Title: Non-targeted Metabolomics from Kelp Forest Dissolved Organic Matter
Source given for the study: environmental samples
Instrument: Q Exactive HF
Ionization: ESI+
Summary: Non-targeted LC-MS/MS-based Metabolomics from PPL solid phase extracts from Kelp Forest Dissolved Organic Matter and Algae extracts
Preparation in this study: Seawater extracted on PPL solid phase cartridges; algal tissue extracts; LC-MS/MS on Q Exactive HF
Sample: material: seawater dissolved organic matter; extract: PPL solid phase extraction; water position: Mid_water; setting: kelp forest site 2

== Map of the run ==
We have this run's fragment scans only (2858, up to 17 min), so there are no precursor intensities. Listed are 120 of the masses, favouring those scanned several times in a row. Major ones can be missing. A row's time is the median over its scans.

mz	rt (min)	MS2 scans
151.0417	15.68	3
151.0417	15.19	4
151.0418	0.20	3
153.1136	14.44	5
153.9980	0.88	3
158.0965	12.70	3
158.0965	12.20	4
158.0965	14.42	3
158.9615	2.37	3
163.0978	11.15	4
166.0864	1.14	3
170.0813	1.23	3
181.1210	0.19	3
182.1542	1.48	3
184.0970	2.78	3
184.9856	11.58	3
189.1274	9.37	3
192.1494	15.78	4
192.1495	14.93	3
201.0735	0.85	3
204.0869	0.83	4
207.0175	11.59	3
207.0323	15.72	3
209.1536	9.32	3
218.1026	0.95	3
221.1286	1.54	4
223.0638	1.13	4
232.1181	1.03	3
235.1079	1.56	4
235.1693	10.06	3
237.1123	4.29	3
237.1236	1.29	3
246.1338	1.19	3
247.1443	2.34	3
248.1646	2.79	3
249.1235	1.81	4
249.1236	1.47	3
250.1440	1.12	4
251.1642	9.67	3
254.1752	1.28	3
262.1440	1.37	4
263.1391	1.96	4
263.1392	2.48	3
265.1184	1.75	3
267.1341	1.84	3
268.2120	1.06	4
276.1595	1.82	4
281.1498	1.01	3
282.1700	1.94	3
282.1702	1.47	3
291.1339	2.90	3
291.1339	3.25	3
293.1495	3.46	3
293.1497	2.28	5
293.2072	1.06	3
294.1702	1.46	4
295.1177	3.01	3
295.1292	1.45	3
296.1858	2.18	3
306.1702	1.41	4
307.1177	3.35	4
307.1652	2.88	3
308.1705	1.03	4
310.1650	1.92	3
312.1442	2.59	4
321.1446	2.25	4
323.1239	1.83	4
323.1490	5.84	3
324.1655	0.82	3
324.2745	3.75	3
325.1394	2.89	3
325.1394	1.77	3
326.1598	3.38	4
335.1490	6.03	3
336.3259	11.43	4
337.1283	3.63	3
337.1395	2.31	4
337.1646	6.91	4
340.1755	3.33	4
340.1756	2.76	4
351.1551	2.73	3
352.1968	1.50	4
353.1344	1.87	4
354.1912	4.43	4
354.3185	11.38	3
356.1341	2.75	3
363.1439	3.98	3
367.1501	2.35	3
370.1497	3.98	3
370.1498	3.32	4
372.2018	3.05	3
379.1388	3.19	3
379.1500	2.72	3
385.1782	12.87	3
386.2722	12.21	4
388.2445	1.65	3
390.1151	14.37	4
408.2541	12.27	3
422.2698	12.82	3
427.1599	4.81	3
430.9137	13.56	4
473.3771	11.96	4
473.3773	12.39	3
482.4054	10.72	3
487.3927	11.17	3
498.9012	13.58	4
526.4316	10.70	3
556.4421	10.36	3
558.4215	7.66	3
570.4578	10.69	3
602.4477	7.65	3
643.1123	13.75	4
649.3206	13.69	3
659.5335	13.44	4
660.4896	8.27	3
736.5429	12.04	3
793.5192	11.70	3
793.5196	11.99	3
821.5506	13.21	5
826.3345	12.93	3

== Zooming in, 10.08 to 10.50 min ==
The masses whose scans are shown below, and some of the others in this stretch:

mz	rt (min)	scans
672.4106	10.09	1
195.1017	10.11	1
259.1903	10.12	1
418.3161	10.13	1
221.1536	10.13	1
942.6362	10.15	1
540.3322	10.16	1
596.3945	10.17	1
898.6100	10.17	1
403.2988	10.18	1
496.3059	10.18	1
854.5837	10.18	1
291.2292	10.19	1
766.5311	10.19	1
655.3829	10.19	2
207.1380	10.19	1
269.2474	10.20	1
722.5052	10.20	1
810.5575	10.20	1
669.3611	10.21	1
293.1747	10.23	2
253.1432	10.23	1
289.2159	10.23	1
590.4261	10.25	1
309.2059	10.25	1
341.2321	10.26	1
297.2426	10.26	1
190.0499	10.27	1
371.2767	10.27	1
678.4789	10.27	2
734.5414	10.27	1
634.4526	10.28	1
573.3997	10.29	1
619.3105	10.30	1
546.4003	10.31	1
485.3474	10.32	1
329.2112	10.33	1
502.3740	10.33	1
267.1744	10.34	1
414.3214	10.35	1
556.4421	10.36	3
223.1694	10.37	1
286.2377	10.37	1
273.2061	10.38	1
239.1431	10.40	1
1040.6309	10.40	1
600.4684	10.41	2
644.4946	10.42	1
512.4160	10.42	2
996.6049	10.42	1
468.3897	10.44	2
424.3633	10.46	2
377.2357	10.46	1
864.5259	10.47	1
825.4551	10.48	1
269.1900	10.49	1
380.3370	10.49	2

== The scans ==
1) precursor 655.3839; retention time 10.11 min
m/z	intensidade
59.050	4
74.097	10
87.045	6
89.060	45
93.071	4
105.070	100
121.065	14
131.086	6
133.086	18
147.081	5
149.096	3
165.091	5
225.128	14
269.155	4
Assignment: Tentatively Nonoxynol-9, CCCCCCCCCc1ccc(OCCOCCOCCOCCOCCOCCOCCOCCOCCO)cc1 or a related isomer (C33H60O10, [M+K]+). This ion alone may not settle the call.
Assigned peaks:
225.128 C16H17O+
165.091 C10H13O2+
147.081 C10H11O+
133.086 C6H13O3+
131.086 C10H11+
121.065 C8H9O+
105.070 C8H9+
89.060 C4H9O2+
87.045 C4H7O2+
59.050 C3H7O+

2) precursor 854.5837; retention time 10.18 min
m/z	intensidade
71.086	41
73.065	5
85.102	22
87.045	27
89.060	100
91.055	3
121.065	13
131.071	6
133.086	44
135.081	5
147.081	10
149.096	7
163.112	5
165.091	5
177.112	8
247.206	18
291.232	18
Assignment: Tentatively CCCCCCCCCc1ccc(OCCOCCOCCOCCOCCOCCOCCOCCOCCOCCOCCOCCOCCOCCO)cc1 or a related isomer (C43H80O15, [M+NH4]+). Class: Phenol ethers.
Chance of each structure for C43H80O15 [M+NH4]+:
CCCCCCCCCc1ccc(OCCOCCOCCOCCOCCOCCOCCOCCOCCOCCOCCOCCOCCOCCO)cc1, p=0.33
CCC(C)CCC(CC)c1ccc(OCCOCCOCCOCCOCCOCCOCCOCCOCCOCCOCCOCCOCCOCCO)cc1, p=0.06
CCCCCCC(C)(C)c1ccc(OCCOCCOCCOCCOCCOCCOCCOCCOCCOCCOCCOCCOCCOCCO)cc1, p=0.04
not listed, p=0.57
Assigned peaks:
291.232 C19H31O2+
247.206 C17H27O+
177.112 C8H17O4+
165.091 C10H13O2+
163.112 C11H15O+
149.096 C10H13O+
147.081 C10H11O+
135.081 C9H11O+
133.086 C6H13O3+
131.071 C6H11O3+
121.065 C8H9O+
89.060 C4H9O2+
87.045 C4H7O2+
85.102 C6H13+
73.065 C4H9O+
71.086 C5H11+

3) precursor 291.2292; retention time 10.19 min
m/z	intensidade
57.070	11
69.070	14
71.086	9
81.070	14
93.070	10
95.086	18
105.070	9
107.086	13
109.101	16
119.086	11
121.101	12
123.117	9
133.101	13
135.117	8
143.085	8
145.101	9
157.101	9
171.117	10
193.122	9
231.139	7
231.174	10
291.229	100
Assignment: C17H32NaO2+; most likely C17H32O2 as [M+Na]+. No structure assigned. This ion alone may not settle the call.
Assigned peaks:
291.229 C17H32NaO2+ (precursor)
135.117 C10H15+
133.101 C10H13+
123.117 C9H15+ (loss of C8H17NaO2)
121.101 C9H13+
119.086 C9H11+
109.101 C8H13+ (loss of C9H19NaO2)
107.086 C8H11+
105.070 C8H9+
95.086 C7H11+ (loss of C10H21NaO2)
93.070 C7H9+
81.070 C6H9+
71.086 C5H11+
69.070 C5H9+
57.070 C4H9+

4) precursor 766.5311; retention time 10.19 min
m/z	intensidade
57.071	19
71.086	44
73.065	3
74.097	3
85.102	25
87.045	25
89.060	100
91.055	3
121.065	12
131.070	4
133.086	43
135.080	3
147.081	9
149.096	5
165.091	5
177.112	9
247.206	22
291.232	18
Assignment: Tentatively CCCCCCCCCc1ccc(OCCOCCOCCOCCOCCOCCOCCOCCOCCOCCOCCOCCO)cc1 or a related isomer (C39H72O13, [M+NH4]+).
Chance of each structure for C39H72O13 [M+NH4]+:
CCCCCCCCCc1ccc(OCCOCCOCCOCCOCCOCCOCCOCCOCCOCCOCCOCCO)cc1, p=0.33
CCCCCCC(C)(C)c1ccc(OCCOCCOCCOCCOCCOCCOCCOCCOCCOCCOCCOCCO)cc1, p=0.04
not listed, p=0.63
Assigned peaks:
291.232 C19H31O2+
247.206 C17H27O+
177.112 C8H17O4+
165.091 C10H13O2+
149.096 C10H13O+
147.081 C10H11O+
133.086 C6H13O3+
131.070 C6H11O3+
121.065 C8H9O+
89.060 C4H9O2+
87.045 C4H7O2+
85.102 C6H13+
71.086 C5H11+
57.071 C4H9+

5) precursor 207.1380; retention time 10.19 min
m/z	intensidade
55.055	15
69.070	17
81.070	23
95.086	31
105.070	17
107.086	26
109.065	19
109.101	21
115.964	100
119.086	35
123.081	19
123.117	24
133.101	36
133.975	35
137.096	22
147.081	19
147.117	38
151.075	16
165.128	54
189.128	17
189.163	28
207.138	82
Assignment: Ion formula C13H19O2+; adduct and structure open.
Assigned peaks:
207.138 C13H19O2+ (precursor)
189.128 C13H17O+ (loss of H2O)
165.128 C11H17O+ (loss of C2H2O)
151.075 C9H11O2+ (loss of C4H8)
147.117 C11H15+ (loss of C2H4O2)
147.081 C10H11O+ (loss of C3H8O)
137.096 C9H13O+ (loss of C4H6O)
133.101 C10H13+ (loss of C3H6O2)
123.117 C9H15+ (loss of C4H4O2)
123.081 C8H11O+ (loss of C5H8O)
119.086 C9H11+ (loss of C4H8O2)
109.101 C8H13+ (loss of C5H6O2)
109.065 C7H9O+ (loss of C6H10O)
107.086 C8H11+ (loss of C5H8O2)
105.070 C8H9+ (loss of C5H10O2)
95.086 C7H11+ (loss of C6H8O2)
81.070 C6H9+ (loss of C7H10O2)
69.070 C5H9+ (loss of C8H10O2)
55.055 C4H7+ (loss of C9H12O2)

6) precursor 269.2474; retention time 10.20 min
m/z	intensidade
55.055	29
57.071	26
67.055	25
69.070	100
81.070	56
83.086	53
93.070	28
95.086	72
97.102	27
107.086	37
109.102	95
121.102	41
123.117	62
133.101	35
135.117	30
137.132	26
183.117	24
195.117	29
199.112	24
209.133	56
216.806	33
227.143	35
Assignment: Appears at about the same time as scan 3, and the two masses fit one molecule, C17H32O2, as [M+Na]+ there and [M+H]+ here. So this ion is probably C17H33O2+.
Assigned peaks:
137.132 C10H17+ (loss of C7H16O2)
135.117 C10H15+
133.101 C10H13+
123.117 C9H15+ (loss of C8H18O2)
121.102 C9H13+
109.102 C8H13+ (loss of C9H20O2)
107.086 C8H11+
97.102 C7H13+ (loss of C10H20O2)
95.086 C7H11+ (loss of C10H22O2)
93.070 C7H9+
83.086 C6H11+ (loss of C11H22O2)
81.070 C6H9+ (loss of C11H24O2)
69.070 C5H9+
67.055 C5H7+
57.071 C4H9+
55.055 C4H7+

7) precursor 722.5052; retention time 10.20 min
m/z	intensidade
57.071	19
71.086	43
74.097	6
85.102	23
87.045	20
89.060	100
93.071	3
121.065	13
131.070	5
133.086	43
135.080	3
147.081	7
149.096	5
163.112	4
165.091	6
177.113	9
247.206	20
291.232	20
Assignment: Tentatively CCCCCCCCCc1ccc(OCCOCCOCCOCCOCCOCCOCCOCCOCCOCCOCCO)cc1 or a related isomer (C37H68O12, [M+NH4]+). Class: Phenol ethers.
Chance of each structure for C37H68O12 [M+NH4]+:
CCCCCCCCCc1ccc(OCCOCCOCCOCCOCCOCCOCCOCCOCCOCCOCCO)cc1, p=0.37
CCCCCCC(C)(C)c1ccc(OCCOCCOCCOCCOCCOCCOCCOCCOCCOCCOCCO)cc1, p=0.11
CCC(C)CCC(CC)c1ccc(OCCOCCOCCOCCOCCOCCOCCOCCOCCOCCOCCO)cc1, p=0.06
not listed, p=0.46
Assigned peaks:
291.232 C19H31O2+
247.206 C17H27O+
177.113 C8H17O4+
165.091 C10H13O2+
149.096 C10H13O+
147.081 C10H11O+
133.086 C6H13O3+
131.070 C6H11O3+
121.065 C8H9O+
89.060 C4H9O2+
87.045 C4H7O2+
85.102 C6H13+
71.086 C5H11+
57.071 C4H9+

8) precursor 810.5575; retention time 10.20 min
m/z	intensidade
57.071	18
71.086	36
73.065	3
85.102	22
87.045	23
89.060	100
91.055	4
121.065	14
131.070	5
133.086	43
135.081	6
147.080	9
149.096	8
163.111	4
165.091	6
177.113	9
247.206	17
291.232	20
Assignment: Tentatively CCCCCCCCCc1ccc(OCCOCCOCCOCCOCCOCCOCCOCCOCCOCCOCCOCCOCCO)cc1 or a related isomer (C41H76O14, [M+NH4]+).
Chance of each structure for C41H76O14 [M+NH4]+:
CCCCCCCCCc1ccc(OCCOCCOCCOCCOCCOCCOCCOCCOCCOCCOCCOCCOCCO)cc1, p=0.23
CCCCCCC(C)(C)c1ccc(OCCOCCOCCOCCOCCOCCOCCOCCOCCOCCOCCOCCOCCO)cc1, p=0.05
CCC(C)CCC(CC)c1ccc(OCCOCCOCCOCCOCCOCCOCCOCCOCCOCCOCCOCCOCCO)cc1, p=0.05
CCCCCC(C)(CC)c1ccc(OCCOCCOCCOCCOCCOCCOCCOCCOCCOCCOCCOCCOCCO)cc1, p=0.03
not listed, p=0.64
Assigned peaks:
291.232 C19H31O2+
247.206 C17H27O+
177.113 C8H17O4+
165.091 C10H13O2+
149.096 C10H13O+
147.080 C10H11O+
135.081 C9H11O+
133.086 C6H13O3+
131.070 C6H11O3+
121.065 C8H9O+
89.060 C4H9O2+
87.045 C4H7O2+
85.102 C6H13+
71.086 C5H11+
57.071 C4H9+

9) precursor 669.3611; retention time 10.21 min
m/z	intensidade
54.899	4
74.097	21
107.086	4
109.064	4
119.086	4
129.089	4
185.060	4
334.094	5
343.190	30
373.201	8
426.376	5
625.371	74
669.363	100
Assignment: C36H54NaO10+; most likely C36H54O10 as [M+Na]+. No structure assigned.
Assigned peaks:
669.363 C36H54NaO10+ (precursor)
625.371 C35H54NaO8+ (loss of CO2)
373.201 C22H29O5+
343.190 C19H28NaO4+
185.060 C12H9O2+
119.086 C9H11+
107.086 C8H11+

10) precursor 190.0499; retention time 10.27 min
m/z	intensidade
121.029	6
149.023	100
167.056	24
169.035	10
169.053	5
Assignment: Best ion formula, uncertain: C10H8NO3+.
Assigned peaks:
149.023 C8H5O3+ (loss of C2H3N)
121.029 C7H5O2+ (loss of C3H3NO)

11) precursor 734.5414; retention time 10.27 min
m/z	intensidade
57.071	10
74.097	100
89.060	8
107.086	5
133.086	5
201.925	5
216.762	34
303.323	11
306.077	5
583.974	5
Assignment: Fragments with one fitting formula: 133.086 C6H13O3+, 89.060 C4H9O2+, 74.097 C4H12N+. No formula scored well. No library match.

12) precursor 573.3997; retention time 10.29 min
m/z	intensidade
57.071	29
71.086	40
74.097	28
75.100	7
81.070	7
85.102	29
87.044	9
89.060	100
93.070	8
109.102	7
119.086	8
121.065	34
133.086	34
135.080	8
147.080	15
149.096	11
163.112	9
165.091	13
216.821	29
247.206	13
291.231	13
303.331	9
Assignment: Tentatively CCCCCCCCCc1ccc(OCCOCCOCCOCCOCCOCCOCCOCCO)cc1 or a related isomer (C31H56O9, [M+H]+). Class: Phenol ethers.
Chance of each structure for C31H56O9 [M+H]+:
CCCCCCCCCc1ccc(OCCOCCOCCOCCOCCOCCOCCOCCO)cc1, p=0.36
CCCCCCC(C)(C)c1ccc(OCCOCCOCCOCCOCCOCCOCCOCCO)cc1, p=0.04
CCCCC(CCCC)c1ccc(OCCOCCOCCOCCOCCOCCOCCOCCO)cc1, p=0.03
not listed, p=0.57
Assigned peaks:
247.206 C17H27O+
165.091 C10H13O2+
163.112 C11H15O+
149.096 C10H13O+
147.080 C10H11O+
135.080 C9H11O+
121.065 C8H9O+
119.086 C9H11+
109.102 C8H13+
93.070 C7H9+
87.044 C4H7O2+
85.102 C6H13+
81.070 C6H9+
71.086 C5H11+
57.071 C4H9+

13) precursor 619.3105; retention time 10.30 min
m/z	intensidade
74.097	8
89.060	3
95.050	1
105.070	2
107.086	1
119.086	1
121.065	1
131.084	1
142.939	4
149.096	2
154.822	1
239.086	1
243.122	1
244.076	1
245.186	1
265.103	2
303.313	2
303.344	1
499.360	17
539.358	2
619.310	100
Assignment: Fragments with one fitting formula: 121.065 C8H9O+, 119.086 C9H11+, 107.086 C8H11+, 105.070 C8H9+, 89.060 C4H9O2+, 74.097 C4H12N+. Often a marker: 89.060 (polyethylene glycol unit); isomers are possible. No formula scored well. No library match.

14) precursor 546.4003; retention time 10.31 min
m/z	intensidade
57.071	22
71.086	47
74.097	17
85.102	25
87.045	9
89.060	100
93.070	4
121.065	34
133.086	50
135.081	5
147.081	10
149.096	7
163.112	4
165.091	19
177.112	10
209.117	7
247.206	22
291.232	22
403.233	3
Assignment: [M+NH4]+ of C29H52O8; best candidate, uncertain: CCCCCCCCCc1ccc(OCCOCCOCCOCCOCCOCCOCCO)cc1. Class: Phenol ethers.
Chance of each structure for C29H52O8 [M+NH4]+:
CCCCCCCCCc1ccc(OCCOCCOCCOCCOCCOCCOCCO)cc1, p=0.54
CCCCCCC(C)(C)c1ccc(OCCOCCOCCOCCOCCOCCOCCO)cc1, p=0.09
CCC(C)CCC(CC)c1ccc(OCCOCCOCCOCCOCCOCCOCCO)cc1, p=0.04
not listed, p=0.33
Assigned peaks:
291.232 C19H31O2+
247.206 C17H27O+
209.117 C12H17O3+
165.091 C10H13O2+
163.112 C11H15O+
149.096 C10H13O+
147.081 C10H11O+
135.081 C9H11O+
121.065 C8H9O+
93.070 C7H9+
87.045 C4H7O2+
85.102 C6H13+
71.086 C5H11+
57.071 C4H9+

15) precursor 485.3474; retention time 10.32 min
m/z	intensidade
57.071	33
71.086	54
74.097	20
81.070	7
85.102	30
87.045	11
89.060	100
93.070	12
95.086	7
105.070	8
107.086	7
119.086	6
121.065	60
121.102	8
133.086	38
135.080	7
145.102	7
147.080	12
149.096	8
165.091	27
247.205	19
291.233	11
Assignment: Tentatively CCCCCCCCCc1ccc(OCCOCCOCCOCCOCCOCCO)cc1 or a related isomer (C27H48O7, [M+H]+). Class: Phenol ethers.
Chance of each structure for C27H48O7 [M+H]+:
CCCCCCCCCc1ccc(OCCOCCOCCOCCOCCOCCO)cc1, p=0.32
CCCCCCC(C)(C)c1ccc(OCCOCCOCCOCCOCCOCCO)cc1, p=0.12
CCC(C)CCC(CC)c1ccc(OCCOCCOCCOCCOCCOCCO)cc1, p=0.04
not listed, p=0.52
Assigned peaks:
291.233 C19H31O2+ (loss of C8H18O5)
165.091 C10H13O2+
149.096 C10H13O+
147.080 C10H11O+
145.102 C11H13+
121.102 C9H13+
121.065 C8H9O+
119.086 C9H11+
107.086 C8H11+
105.070 C8H9+
95.086 C7H11+
93.070 C7H9+
87.045 C4H7O2+
85.102 C6H13+
81.070 C6H9+
71.086 C5H11+
57.071 C4H9+

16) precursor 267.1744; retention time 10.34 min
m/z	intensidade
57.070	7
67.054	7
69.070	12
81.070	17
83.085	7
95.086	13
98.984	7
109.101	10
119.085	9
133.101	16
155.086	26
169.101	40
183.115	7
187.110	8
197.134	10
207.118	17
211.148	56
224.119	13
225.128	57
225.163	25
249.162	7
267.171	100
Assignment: Precursor loses C2H2O to 225.163, C3H6 to 225.128. Fragments with one fitting formula: 169.101 C13H13+, 155.086 C12H11+, 133.101 C10H13+, 95.086 C7H11+, 81.070 C6H9+, 69.070 C5H9+, 67.054 C5H7+, 57.070 C4H9+. No formula scored well. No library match.

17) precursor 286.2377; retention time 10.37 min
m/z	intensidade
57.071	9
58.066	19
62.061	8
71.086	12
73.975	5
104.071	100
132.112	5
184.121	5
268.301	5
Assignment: Ion formula C16H32NO3+; adduct and structure open.
Assigned peaks:
104.071 C4H10NO2+ (loss of C12H22O)
71.086 C5H11+
62.061 C2H8NO+
58.066 C3H8N+
57.071 C4H9+

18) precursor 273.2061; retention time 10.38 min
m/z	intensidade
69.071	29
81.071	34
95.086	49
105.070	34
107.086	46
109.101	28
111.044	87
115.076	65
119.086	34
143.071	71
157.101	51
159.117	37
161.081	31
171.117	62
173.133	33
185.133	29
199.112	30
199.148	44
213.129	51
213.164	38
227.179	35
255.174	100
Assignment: C15H29O4+; most likely C15H28O4 as [M+H]+. No structure assigned.
Assigned peaks:
185.133 C14H17+
173.133 C13H17+
171.117 C13H15+
161.081 C7H13O4+ (loss of C8H16)
159.117 C12H15+
157.101 C12H13+
143.071 C7H11O3+ (loss of C8H18O)
119.086 C9H11+
115.076 C6H11O2+ (loss of C9H18O2)
111.044 C6H7O2+
109.101 C8H13+ (loss of C7H16O4)
107.086 C8H11+
105.070 C8H9+
95.086 C7H11+ (loss of C8H18O4)
81.071 C6H9+ (loss of C9H20O4)
69.071 C5H9+

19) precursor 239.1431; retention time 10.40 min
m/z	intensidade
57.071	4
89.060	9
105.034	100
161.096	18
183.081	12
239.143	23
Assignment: Ion formula C17H19O+; adduct and structure open. Class: Benzene and substituted derivatives.
Assigned peaks:
239.143 C17H19O+ (precursor)
183.081 C13H11O+ (loss of C4H8)
161.096 C11H13O+ (loss of C6H6)
105.034 C7H5O+ (loss of C10H14)

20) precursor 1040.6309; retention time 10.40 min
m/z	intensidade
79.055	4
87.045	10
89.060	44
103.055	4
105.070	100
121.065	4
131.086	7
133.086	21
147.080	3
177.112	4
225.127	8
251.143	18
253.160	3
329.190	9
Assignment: Fragments with one fitting formula: 133.086 C6H13O3+, 131.086 C10H11+, 105.070 C8H9+, 89.060 C4H9O2+, 87.045 C4H7O2+. Often a marker: 133.086 (polyethylene glycol unit), 89.060 (polyethylene glycol unit); isomers are possible. No formula scored well. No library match.

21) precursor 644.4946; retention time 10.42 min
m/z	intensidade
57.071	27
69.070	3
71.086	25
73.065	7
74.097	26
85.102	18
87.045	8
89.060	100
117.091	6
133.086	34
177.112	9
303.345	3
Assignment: Ion formula C32H70NO11+; adduct and structure open.
Assigned peaks:
177.112 C8H17O4+
133.086 C6H13O3+
117.091 C6H13O2+
89.060 C4H9O2+
87.045 C4H7O2+
85.102 C6H13+
73.065 C4H9O+
71.086 C5H11+
57.071 C4H9+

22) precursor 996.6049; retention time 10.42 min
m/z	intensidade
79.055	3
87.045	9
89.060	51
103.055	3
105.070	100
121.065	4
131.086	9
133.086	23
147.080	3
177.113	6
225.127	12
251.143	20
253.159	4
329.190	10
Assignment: Fragments with one fitting formula: 133.086 C6H13O3+, 131.086 C10H11+, 105.070 C8H9+, 89.060 C4H9O2+, 87.045 C4H7O2+. Often a marker: 133.086 (polyethylene glycol unit), 89.060 (polyethylene glycol unit); isomers are possible. No formula scored well. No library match.

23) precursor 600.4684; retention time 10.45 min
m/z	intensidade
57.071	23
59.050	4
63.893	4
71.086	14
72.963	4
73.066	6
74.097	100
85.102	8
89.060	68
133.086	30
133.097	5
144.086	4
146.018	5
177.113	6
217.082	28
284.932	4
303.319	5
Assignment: Ion formula C30H66NO10+; adduct and structure open. Class: Organooxygen compounds. This scan alone may not settle the call.
Assigned peaks:
177.113 C8H17O4+
133.086 C6H13O3+
89.060 C4H9O2+
85.102 C6H13+
73.066 C4H9O+
71.086 C5H11+
59.050 C3H7O+
57.071 C4H9+

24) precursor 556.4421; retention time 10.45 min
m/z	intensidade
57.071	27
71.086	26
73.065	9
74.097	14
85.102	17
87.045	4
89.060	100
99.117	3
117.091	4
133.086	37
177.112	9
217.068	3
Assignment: Likely Octaethylene glycol monododecyl ether, CCCCCCCCCCCCOCCOCCOCCOCCOCCOCCOCCOCCO or a close isomer (C28H58O9, [M+NH4]+). Class: Organooxygen compounds.
Assigned peaks:
177.112 C8H17O4+
133.086 C6H13O3+
89.060 C4H9O2+
85.102 C6H13+
73.065 C4H9O+
71.086 C5H11+
57.071 C4H9+

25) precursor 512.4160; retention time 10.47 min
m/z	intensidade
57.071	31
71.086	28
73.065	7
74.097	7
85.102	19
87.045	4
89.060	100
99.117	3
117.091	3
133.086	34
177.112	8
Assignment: Tentatively Dodecylheptaglycol, CCCCCCCCCCCCOCCOCCOCCOCCOCCOCCOCCO or a related isomer (C26H54O8, [M+NH4]+). Class: Organooxygen compounds.
Assigned peaks:
177.112 C8H17O4+
133.086 C6H13O3+
89.060 C4H9O2+
85.102 C6H13+
73.065 C4H9O+
71.086 C5H11+
57.071 C4H9+

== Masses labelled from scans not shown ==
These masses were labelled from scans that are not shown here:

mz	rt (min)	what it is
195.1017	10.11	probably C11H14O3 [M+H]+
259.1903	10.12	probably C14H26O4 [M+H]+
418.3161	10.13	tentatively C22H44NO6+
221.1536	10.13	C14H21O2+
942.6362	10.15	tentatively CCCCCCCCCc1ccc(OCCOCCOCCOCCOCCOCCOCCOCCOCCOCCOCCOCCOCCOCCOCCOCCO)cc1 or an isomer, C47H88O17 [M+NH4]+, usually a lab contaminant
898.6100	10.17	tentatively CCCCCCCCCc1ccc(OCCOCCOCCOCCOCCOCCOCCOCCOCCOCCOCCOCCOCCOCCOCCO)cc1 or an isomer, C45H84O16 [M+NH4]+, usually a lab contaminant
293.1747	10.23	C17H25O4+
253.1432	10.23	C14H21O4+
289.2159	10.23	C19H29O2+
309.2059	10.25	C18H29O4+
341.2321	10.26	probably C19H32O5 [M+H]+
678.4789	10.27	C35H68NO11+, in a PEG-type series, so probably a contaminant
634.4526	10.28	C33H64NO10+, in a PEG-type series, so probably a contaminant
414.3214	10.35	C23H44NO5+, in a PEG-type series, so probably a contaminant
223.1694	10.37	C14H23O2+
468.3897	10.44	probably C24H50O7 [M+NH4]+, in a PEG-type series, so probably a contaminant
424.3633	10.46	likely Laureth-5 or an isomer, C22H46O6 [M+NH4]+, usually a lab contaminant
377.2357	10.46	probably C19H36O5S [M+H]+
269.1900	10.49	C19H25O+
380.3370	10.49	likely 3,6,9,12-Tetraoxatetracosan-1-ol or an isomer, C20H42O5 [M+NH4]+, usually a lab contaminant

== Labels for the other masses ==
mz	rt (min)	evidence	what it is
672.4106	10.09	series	likely an ethoxylated polymer, in a series 44.026 Da apart in neutral mass
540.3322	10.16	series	likely an ethoxylated polymer, in a series 44.026 Da apart in neutral mass
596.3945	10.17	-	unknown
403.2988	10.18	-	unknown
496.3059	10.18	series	likely an ethoxylated polymer, in a series 44.026 Da apart in neutral mass
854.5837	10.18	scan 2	tentatively CCCCCCCCCc1ccc(OCCOCCOCCOCCOCCOCCOCCOCCOCCOCCOCCOCCOCCOCCO)cc1 or an isomer, C43H80O15 [M+NH4]+, usually a lab contaminant
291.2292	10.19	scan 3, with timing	probably [M+Na]+ of the molecule that gives 269.2474 (C17H32O2)
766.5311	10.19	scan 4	tentatively CCCCCCCCCc1ccc(OCCOCCOCCOCCOCCOCCOCCOCCOCCOCCOCCOCCO)cc1 or an isomer, C39H72O13 [M+NH4]+, usually a lab contaminant
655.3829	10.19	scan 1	tentatively Nonoxynol-9 or an isomer, C33H60O10 [M+K]+, usually a lab contaminant
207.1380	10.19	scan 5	C13H19O2+
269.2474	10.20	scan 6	probably C17H32O2 [M+H]+
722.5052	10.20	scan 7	tentatively CCCCCCCCCc1ccc(OCCOCCOCCOCCOCCOCCOCCOCCOCCOCCOCCO)cc1 or an isomer, C37H68O12 [M+NH4]+, usually a lab contaminant
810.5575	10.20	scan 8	tentatively CCCCCCCCCc1ccc(OCCOCCOCCOCCOCCOCCOCCOCCOCCOCCOCCOCCOCCO)cc1 or an isomer, C41H76O14 [M+NH4]+, usually a lab contaminant
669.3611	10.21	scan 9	probably C36H54O10 [M+Na]+
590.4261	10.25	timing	probably [M+NH4]+ of the molecule that gives 573.3997 (tentatively CCCCCCCCCc1ccc(OCCOCCOCCOCCOCCOCCOCCOCCO)cc1 or an isomer), usually a lab contaminant
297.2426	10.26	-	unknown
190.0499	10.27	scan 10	tentatively C10H8NO3+
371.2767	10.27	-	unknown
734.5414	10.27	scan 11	unknown
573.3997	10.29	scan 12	tentatively CCCCCCCCCc1ccc(OCCOCCOCCOCCOCCOCCOCCOCCO)cc1 or an isomer, C31H56O9 [M+H]+, usually a lab contaminant
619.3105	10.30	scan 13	unknown
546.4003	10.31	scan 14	tentatively CCCCCCCCCc1ccc(OCCOCCOCCOCCOCCOCCOCCO)cc1, C29H52O8 [M+NH4]+, usually a lab contaminant
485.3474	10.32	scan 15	tentatively CCCCCCCCCc1ccc(OCCOCCOCCOCCOCCOCCO)cc1 or an isomer, C27H48O7 [M+H]+, usually a lab contaminant
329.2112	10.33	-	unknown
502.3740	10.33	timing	probably [M+NH4]+ of the molecule that gives 485.3474 (tentatively CCCCCCCCCc1ccc(OCCOCCOCCOCCOCCOCCO)cc1 or an isomer), usually a lab contaminant
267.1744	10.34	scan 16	unknown
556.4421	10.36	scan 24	likely Octaethylene glycol monododecyl ether or an isomer, C28H58O9 [M+NH4]+, usually a lab contaminant
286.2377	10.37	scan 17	C16H32NO3+
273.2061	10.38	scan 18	probably C15H28O4 [M+H]+
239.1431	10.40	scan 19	C17H19O+
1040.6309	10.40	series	likely an ethoxylated polymer, in a series 44.026 Da apart in neutral mass
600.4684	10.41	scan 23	probably C30H66NO10+, in a PEG-type series, so probably a contaminant
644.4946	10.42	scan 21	C32H70NO11+, in a PEG-type series, so probably a contaminant
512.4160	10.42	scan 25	tentatively Dodecylheptaglycol or an isomer, C26H54O8 [M+NH4]+, usually a lab contaminant
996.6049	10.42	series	likely an ethoxylated polymer, in a series 44.026 Da apart in neutral mass
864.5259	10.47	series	likely an ethoxylated polymer, in a series 44.026 Da apart in neutral mass
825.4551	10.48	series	likely an ethoxylated polymer, in a series 44.026 Da apart in neutral mass

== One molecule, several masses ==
- At 10.20 min, 2 masses probably come from one molecule, C17H32O2: 269.2474 [M+H]+ and 291.2292 [M+Na]+.
- At 10.29 min, 2 masses probably come from one molecule, tentatively CCCCCCCCCc1ccc(OCCOCCOCCOCCOCCOCCOCCOCCO)cc1 or an isomer (C31H56O9), usually a lab contaminant: 573.3997 [M+H]+ and 590.4261 [M+NH4]+.
- At 10.32 min, 2 masses probably come from one molecule, tentatively CCCCCCCCCc1ccc(OCCOCCOCCOCCOCCOCCO)cc1 or an isomer (C27H48O7), usually a lab contaminant: 485.3474 [M+H]+ and 502.3740 [M+NH4]+.